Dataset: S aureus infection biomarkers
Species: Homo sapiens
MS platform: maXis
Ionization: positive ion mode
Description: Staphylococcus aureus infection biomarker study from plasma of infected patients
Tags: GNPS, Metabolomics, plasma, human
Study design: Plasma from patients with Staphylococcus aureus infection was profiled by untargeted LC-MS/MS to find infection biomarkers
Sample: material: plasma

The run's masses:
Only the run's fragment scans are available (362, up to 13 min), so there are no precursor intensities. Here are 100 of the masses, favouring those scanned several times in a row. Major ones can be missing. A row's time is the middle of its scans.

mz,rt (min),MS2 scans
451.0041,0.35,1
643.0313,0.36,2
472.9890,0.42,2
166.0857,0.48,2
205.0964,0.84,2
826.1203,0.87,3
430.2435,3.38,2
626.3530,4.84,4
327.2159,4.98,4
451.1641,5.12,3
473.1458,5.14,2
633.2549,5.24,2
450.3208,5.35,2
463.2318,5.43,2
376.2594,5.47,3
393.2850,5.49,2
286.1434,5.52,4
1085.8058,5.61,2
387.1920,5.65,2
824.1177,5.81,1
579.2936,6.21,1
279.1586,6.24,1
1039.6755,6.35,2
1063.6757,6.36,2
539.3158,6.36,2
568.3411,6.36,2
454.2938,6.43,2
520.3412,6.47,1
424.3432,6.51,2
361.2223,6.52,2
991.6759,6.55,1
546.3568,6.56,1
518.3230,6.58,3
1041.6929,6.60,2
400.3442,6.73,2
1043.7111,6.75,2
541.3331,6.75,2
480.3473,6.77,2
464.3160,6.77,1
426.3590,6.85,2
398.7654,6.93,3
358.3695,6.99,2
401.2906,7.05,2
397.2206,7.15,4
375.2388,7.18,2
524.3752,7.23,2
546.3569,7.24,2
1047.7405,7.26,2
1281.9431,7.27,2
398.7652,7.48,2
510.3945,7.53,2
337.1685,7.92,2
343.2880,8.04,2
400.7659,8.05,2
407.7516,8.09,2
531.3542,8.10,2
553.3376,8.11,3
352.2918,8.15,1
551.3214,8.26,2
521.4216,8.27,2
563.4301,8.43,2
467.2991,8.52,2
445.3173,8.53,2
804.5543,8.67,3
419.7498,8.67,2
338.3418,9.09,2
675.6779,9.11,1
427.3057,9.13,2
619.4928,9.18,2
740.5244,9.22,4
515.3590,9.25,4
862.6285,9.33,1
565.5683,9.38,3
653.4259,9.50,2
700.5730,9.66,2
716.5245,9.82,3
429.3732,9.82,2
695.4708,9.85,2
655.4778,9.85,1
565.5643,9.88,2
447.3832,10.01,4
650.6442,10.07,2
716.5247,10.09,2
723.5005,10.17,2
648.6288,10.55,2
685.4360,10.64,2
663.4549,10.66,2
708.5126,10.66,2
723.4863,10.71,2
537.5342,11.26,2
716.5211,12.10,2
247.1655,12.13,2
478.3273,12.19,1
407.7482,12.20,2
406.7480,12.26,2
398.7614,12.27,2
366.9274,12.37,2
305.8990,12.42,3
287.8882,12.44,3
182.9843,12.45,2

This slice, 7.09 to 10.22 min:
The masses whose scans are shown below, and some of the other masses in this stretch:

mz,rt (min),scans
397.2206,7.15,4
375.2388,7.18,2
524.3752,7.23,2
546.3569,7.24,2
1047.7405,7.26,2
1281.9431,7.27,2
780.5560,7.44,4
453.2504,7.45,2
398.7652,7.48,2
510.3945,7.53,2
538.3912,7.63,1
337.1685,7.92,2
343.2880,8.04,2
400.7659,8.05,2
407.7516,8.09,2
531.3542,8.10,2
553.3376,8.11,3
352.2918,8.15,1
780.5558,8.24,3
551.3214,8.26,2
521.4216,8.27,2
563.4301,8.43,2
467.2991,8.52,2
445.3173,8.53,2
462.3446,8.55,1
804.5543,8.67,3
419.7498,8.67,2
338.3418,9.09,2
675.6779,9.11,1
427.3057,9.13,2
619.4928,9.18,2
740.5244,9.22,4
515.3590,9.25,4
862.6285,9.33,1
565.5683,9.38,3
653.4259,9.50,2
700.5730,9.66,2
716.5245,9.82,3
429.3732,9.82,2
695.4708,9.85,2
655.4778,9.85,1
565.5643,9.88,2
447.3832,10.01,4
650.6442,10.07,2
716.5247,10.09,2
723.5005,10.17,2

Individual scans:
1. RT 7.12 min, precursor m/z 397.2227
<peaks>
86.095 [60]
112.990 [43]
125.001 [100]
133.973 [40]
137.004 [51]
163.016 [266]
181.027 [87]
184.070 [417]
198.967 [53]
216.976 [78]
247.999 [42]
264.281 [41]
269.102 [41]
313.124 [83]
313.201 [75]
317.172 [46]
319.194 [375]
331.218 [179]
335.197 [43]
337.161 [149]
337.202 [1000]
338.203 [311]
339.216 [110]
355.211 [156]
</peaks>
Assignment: Neutral losses: C2H2O to 355.211, C2H4O2 to 337.202. Small ions: 86.095 C5H12N+.

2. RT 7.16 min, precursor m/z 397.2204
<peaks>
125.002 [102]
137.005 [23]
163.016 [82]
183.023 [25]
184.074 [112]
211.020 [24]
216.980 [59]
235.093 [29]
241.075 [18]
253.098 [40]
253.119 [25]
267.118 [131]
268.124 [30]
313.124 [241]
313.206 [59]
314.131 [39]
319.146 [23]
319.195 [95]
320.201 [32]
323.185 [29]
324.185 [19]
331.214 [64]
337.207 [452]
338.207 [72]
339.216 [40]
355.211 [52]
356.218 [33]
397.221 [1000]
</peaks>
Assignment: Ion formula C19H34NaO7+; adduct and structure open. Another ion of the same compound would help confirm this.

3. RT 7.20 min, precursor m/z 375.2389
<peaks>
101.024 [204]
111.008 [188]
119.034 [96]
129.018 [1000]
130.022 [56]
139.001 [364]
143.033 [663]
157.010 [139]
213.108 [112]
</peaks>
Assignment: Likely formula C19H34O7 ([M+H]+, ion C19H35O7+).
Peak formulas, by exact mass:
- 101.024 C4H5O3+
- 111.008 C5H3O3+
- 119.034 C4H7O4+
- 129.018 C5H5O4+
- 143.033 C6H7O4+

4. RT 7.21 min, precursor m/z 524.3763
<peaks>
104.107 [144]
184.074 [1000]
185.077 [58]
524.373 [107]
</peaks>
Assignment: Tentative composition C26H55NO7P+. Class: Glycerophospholipids. This scan alone may not settle the call.
Peak formulas, by exact mass:
- 104.107 C5H14NO+
- 524.373 C26H55NO7P+ (precursor)

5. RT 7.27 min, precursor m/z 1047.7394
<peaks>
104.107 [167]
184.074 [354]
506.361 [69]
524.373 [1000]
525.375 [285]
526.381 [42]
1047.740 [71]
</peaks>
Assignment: Ion formula C52H109N2O14P2+; adduct and structure open. Much of the strong signal is not assigned to this ion.

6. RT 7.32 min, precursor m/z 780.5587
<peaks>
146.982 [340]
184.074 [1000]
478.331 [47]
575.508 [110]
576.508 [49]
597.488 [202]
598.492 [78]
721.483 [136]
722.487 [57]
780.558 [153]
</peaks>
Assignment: Tentative composition C42H80NNaO8P+.
Peak formulas, by exact mass:
- 146.982 C2H5NaO4P+
- 721.483 C39H71NaO8P+ (loss of C3H9N)

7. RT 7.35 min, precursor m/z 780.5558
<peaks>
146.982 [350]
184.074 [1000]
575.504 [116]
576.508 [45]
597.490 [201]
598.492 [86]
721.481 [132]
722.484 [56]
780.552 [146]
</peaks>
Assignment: Tentative composition C42H80NNaO8P+.
Peak formulas, by exact mass:
- 721.481 C39H71NaO8P+ (loss of C3H9N)
- 780.552 C42H80NNaO8P+ (precursor)

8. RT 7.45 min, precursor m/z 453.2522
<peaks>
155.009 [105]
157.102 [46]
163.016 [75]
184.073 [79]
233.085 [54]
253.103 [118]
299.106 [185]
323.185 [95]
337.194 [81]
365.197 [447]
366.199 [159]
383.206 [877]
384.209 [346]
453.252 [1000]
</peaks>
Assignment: Tentative formulas, best first: C30H33N2O2+ 0.18.

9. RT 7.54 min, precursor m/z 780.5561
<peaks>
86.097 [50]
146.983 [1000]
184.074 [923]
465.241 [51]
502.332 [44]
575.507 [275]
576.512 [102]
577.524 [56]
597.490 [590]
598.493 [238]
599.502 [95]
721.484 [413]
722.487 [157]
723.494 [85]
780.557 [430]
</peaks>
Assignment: Tentatively the lipid PC 36:5 (C44H78NO8P, [M+H]+).
Peak formulas, by exact mass:
- 86.097 C5H12N+
- 146.983 C4H4O4P+
- 575.507 C37H67O4+
- 599.502 C39H67O4+ (loss of C5H12NO4P)
- 721.484 C41H70O8P+ (loss of C3H9N)
- 723.494 C41H72O8P+ (loss of C3H7N)
- 780.557 C44H79NO8P+ (precursor)

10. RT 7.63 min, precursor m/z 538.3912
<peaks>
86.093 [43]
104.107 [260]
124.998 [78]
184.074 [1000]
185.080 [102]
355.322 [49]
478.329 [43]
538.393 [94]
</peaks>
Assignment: Lipid LPC 19:0 (C27H56NO7P, [M+H]+), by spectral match.
Peak formulas, by exact mass:
- 104.107 C5H14NO+
- 124.998 C2H6O4P+
- 355.322 C22H43O3+ (loss of C5H14NO4P)

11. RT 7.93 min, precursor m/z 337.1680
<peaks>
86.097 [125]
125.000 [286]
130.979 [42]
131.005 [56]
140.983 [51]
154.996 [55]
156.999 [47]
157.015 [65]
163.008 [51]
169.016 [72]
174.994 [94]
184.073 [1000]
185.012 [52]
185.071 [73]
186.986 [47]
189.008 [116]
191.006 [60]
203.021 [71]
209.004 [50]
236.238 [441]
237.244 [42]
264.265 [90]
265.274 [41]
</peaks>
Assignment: Reads as metal adduct ion. This scan alone may not settle the call.

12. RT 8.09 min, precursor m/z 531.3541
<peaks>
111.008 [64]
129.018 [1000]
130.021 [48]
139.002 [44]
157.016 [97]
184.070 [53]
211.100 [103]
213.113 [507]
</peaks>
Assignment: Tentative composition C28H51O9+.
Peak formulas, by exact mass:
- 111.008 C5H3O3+
- 129.018 C5H5O4+
- 213.113 C11H17O4+

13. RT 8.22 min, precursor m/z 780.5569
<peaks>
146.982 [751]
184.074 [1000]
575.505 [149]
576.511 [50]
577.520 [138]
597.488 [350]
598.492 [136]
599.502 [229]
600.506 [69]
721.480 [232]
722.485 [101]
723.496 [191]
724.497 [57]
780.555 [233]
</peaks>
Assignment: Tentatively the lipid PC 36:5 (C44H78NO8P, [M+H]+).
Peak formulas, by exact mass:
- 146.982 C4H4O4P+
- 575.505 C37H67O4+
- 577.520 C37H69O4+
- 599.502 C39H67O4+ (loss of C5H12NO4P)
- 721.480 C41H70O8P+ (loss of C3H9N)
- 723.496 C41H72O8P+ (loss of C3H7N)
- 780.555 C44H79NO8P+ (precursor)

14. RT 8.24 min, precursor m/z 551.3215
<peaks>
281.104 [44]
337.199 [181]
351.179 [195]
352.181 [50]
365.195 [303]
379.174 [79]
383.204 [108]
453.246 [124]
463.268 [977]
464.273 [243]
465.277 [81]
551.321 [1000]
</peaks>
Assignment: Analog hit: Butyryl trihexyl citrate | CCCCCCOC(=O)CC(CC(=O)OCCCCCC)(OC(=O)CCC)C(=O)OCCCCCC | [M+Na]+ | delta +13.9793 | +O -H2. Likely C28H48O9, observed as [M+Na]+. Suggests CH2 oxidized to a carbonyl. The link is tentative.
Peak formulas, by exact mass:
- 281.104 C14H17O6+
- 379.174 C18H28NaO7+ (loss of C10H20O2)
- 551.321 C28H48NaO9+ (precursor)

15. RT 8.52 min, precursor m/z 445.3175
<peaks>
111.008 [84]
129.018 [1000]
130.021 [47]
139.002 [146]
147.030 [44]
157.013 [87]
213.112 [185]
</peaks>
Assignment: Tentatively trihexyl 2-hydroxypropane-1,2,3-tricarboxylate, CCCCCCOC(=O)CC(O)(CC(=O)OCCCCCC)C(=O)OCCCCCC or a related isomer (C24H44O7, [M+H]+).
Peak formulas, by exact mass:
- 111.008 C5H3O3+
- 129.018 C5H5O4+
- 147.030 C5H7O5+
- 157.013 C6H5O5+
- 213.112 C11H17O4+
Structure candidates for C24H44O7 [M+H]+, most likely first:
- trihexyl 2-hydroxypropane-1,2,3-tricarboxylate, CCCCCCOC(=O)CC(O)(CC(=O)OCCCCCC)C(=O)OCCCCCC 0.48
- CC(C)C(C)COC(=O)CC(O)(CC(=O)OCC(C)C(C)C)C(=O)OCC(C)C(C)C 0.06
- trihexan-2-yl 2-hydroxypropane-1,2,3-tricarboxylate, CCCCC(C)OC(=O)CC(O)(CC(=O)OC(C)CCCC)C(=O)OC(C)CCCC 0.05
- tris(2-methylpentyl) 2-hydroxypropane-1,2,3-tricarboxylate, CCCC(C)COC(=O)CC(O)(CC(=O)OCC(C)CCC)C(=O)OCC(C)CCC 0.04
- other 0.37

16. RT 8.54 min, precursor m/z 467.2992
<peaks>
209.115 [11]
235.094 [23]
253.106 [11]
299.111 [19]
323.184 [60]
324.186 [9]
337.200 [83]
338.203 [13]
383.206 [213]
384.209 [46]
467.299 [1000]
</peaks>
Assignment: Elutes with scan 15, and together they fit one molecule, C24H44O7, as [M+H]+ there and [M+Na]+ here. That would make the ion C24H44NaO7+.
Peak formulas, by exact mass:
- 299.111 C12H20NaO7+ (loss of C12H24)
- 323.184 C16H28NaO5+ (loss of C8H16O2)
- 337.200 C17H30NaO5+ (loss of C7H14O2)
- 383.206 C18H32NaO7+ (loss of C6H12)
- 467.299 C24H44NaO7+ (precursor)
Structure candidates for C24H44O7 [M+Na]+, most likely first:
- trihexyl 2-hydroxypropane-1,2,3-tricarboxylate, CCCCCCOC(=O)CC(O)(CC(=O)OCCCCCC)C(=O)OCCCCCC 0.21
- tris(3-methylpentyl) 2-hydroxypropane-1,2,3-tricarboxylate, CCC(C)CCOC(=O)CC(O)(CC(=O)OCCC(C)CC)C(=O)OCCC(C)CC 0.06
- tris(2-methylpentyl) 2-hydroxypropane-1,2,3-tricarboxylate, CCCC(C)COC(=O)CC(O)(CC(=O)OCC(C)CCC)C(=O)OCC(C)CCC 0.05
- CC(C)C(C)COC(=O)CC(O)(CC(=O)OCC(C)C(C)C)C(=O)OCC(C)C(C)C 0.05
- CCC(C)(C)COC(=O)CC(O)(CC(=O)OCC(C)(C)CC)C(=O)OCC(C)(C)CC 0.04
- other 0.59

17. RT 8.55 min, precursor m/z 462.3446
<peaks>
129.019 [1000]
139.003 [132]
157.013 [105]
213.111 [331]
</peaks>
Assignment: Appears at about the same time as scan 15, and the two masses fit one molecule, C24H44O7, as [M+H]+ there and [M+NH4]+ here. So this ion is probably C24H48NO7+.
Peak formulas, by exact mass:
- 129.019 C5H5O4+
- 157.013 C6H5O5+
- 213.111 C11H17O4+
Structure candidates for C24H44O7 [M+NH4]+, most likely first:
- trihexyl 2-hydroxypropane-1,2,3-tricarboxylate, CCCCCCOC(=O)CC(O)(CC(=O)OCCCCCC)C(=O)OCCCCCC 0.44
- tris(4-methylpentyl) 2-hydroxypropane-1,2,3-tricarboxylate, CC(C)CCCOC(=O)CC(O)(CC(=O)OCCCC(C)C)C(=O)OCCCC(C)C 0.07
- tris(3-methylpentyl) 2-hydroxypropane-1,2,3-tricarboxylate, CCC(C)CCOC(=O)CC(O)(CC(=O)OCCC(C)CC)C(=O)OCCC(C)CC 0.05
- CC(C)CC(C)OC(=O)CC(O)(CC(=O)OC(C)CC(C)C)C(=O)OC(C)CC(C)C 0.04
- tris(2-methylpentyl) 2-hydroxypropane-1,2,3-tricarboxylate, CCCC(C)COC(=O)CC(O)(CC(=O)OCC(C)CCC)C(=O)OCC(C)CCC 0.04
- other 0.36

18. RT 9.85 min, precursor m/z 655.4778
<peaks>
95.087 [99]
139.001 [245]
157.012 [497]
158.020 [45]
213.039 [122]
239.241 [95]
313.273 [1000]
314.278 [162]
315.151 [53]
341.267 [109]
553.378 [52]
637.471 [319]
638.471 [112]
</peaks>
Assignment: Tentative formulas, best first: C34H69N2NaO6P+ 0.40.

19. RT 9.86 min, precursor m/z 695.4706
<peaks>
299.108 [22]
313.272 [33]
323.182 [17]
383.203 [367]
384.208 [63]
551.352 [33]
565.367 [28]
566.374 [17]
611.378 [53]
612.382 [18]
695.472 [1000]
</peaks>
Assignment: Tentative formulas, best first: C39H67O10+ 0.22; C46H63O5+ 0.12.

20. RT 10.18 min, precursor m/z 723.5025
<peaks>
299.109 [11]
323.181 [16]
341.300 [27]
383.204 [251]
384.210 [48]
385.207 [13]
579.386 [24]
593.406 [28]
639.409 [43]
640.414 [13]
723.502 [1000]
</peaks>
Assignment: Tentative formulas, best first: C41H71O10+ 0.24.

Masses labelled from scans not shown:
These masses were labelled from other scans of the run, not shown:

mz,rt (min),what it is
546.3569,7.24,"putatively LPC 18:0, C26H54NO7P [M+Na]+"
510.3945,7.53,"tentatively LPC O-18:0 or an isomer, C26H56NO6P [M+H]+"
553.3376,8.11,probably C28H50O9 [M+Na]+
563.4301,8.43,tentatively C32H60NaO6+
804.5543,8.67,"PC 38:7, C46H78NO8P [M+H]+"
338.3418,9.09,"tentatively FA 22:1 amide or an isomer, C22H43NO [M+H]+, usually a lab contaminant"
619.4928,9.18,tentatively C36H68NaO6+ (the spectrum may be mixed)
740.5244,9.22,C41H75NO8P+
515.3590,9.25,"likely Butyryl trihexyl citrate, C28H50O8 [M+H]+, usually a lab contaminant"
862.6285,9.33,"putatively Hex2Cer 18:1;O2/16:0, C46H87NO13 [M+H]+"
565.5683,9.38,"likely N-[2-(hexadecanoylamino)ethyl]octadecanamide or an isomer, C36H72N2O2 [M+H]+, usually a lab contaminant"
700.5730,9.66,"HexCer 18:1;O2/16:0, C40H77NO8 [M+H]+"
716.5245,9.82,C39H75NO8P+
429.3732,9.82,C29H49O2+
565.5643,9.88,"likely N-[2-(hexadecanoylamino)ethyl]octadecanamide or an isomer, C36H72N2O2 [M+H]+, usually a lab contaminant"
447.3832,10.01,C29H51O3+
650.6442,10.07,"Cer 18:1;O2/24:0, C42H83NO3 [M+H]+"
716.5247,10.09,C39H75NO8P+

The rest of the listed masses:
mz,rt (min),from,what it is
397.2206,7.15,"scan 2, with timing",probably [M+Na]+ of the molecule that gives 375.2388 (C19H34O7)
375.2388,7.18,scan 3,probably C19H34O7 [M+H]+
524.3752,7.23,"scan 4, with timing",probably [M+H]+ of the molecule that gives 546.3569 (putatively LPC 18:0)
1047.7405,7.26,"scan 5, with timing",probably [2M+H]+ of the molecule that gives 546.3569 (putatively LPC 18:0)
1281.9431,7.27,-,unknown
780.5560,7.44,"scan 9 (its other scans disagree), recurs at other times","tentatively PC 36:5, C44H78NO8P [M+H]+ (perhaps background, or a peak's tail)"
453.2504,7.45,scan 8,unknown
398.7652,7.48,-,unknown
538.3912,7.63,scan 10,"putatively LPC 19:0, C27H56NO7P [M+H]+"
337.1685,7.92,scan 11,probably a metal adduct ion
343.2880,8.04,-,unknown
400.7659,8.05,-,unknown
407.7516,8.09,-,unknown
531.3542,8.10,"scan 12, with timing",probably [M+H]+ of the molecule that gives 553.3376 (C28H50O9)
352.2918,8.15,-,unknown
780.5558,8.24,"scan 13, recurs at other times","tentatively PC 36:5, C44H78NO8P [M+H]+ (perhaps background, or a peak's tail)"
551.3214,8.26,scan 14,probably C28H48O9 [M+Na]+
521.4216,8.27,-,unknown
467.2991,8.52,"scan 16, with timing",probably [M+Na]+ of the molecule that gives 445.3173 (C24H44O7)
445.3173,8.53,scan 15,"tentatively trihexyl 2-hydroxypropane-1,2,3-tricarboxylate or an isomer, C24H44O7 [M+H]+"
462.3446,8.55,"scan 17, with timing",probably [M+NH4]+ of the molecule that gives 445.3173 (C24H44O7)
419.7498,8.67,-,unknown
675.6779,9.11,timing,"probably [2M+H]+ of the molecule that gives 338.3418 (tentatively FA 22:1 amide or an isomer), usually a lab contaminant"
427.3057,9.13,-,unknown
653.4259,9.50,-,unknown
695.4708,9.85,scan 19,unknown
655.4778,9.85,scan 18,unknown
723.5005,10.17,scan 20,unknown

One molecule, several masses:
- At 7.18 min, 2 masses probably come from one molecule, C19H34O7: 375.2388 [M+H]+ and 397.2206 [M+Na]+.
- At 7.24 min, 3 masses probably come from one molecule, putatively LPC 18:0 (C26H54NO7P): 546.3569 [M+Na]+, 524.3752 [M+H]+ and 1047.7405 [2M+H]+.
- At 8.11 min, 2 masses probably come from one molecule, C28H50O9: 553.3376 [M+Na]+ and 531.3542 [M+H]+.
- At 8.53 min, 3 masses probably come from one molecule, tentatively trihexyl 2-hydroxypropane-1,2,3-tricarboxylate or an isomer (C24H44O7): 445.3173 [M+H]+, 467.2991 [M+Na]+ and 462.3446 [M+NH4]+.
- At 9.09 min, 2 masses probably come from one molecule, tentatively FA 22:1 amide or an isomer (C22H43NO), usually a lab contaminant: 338.3418 [M+H]+ and 675.6779 [2M+H]+.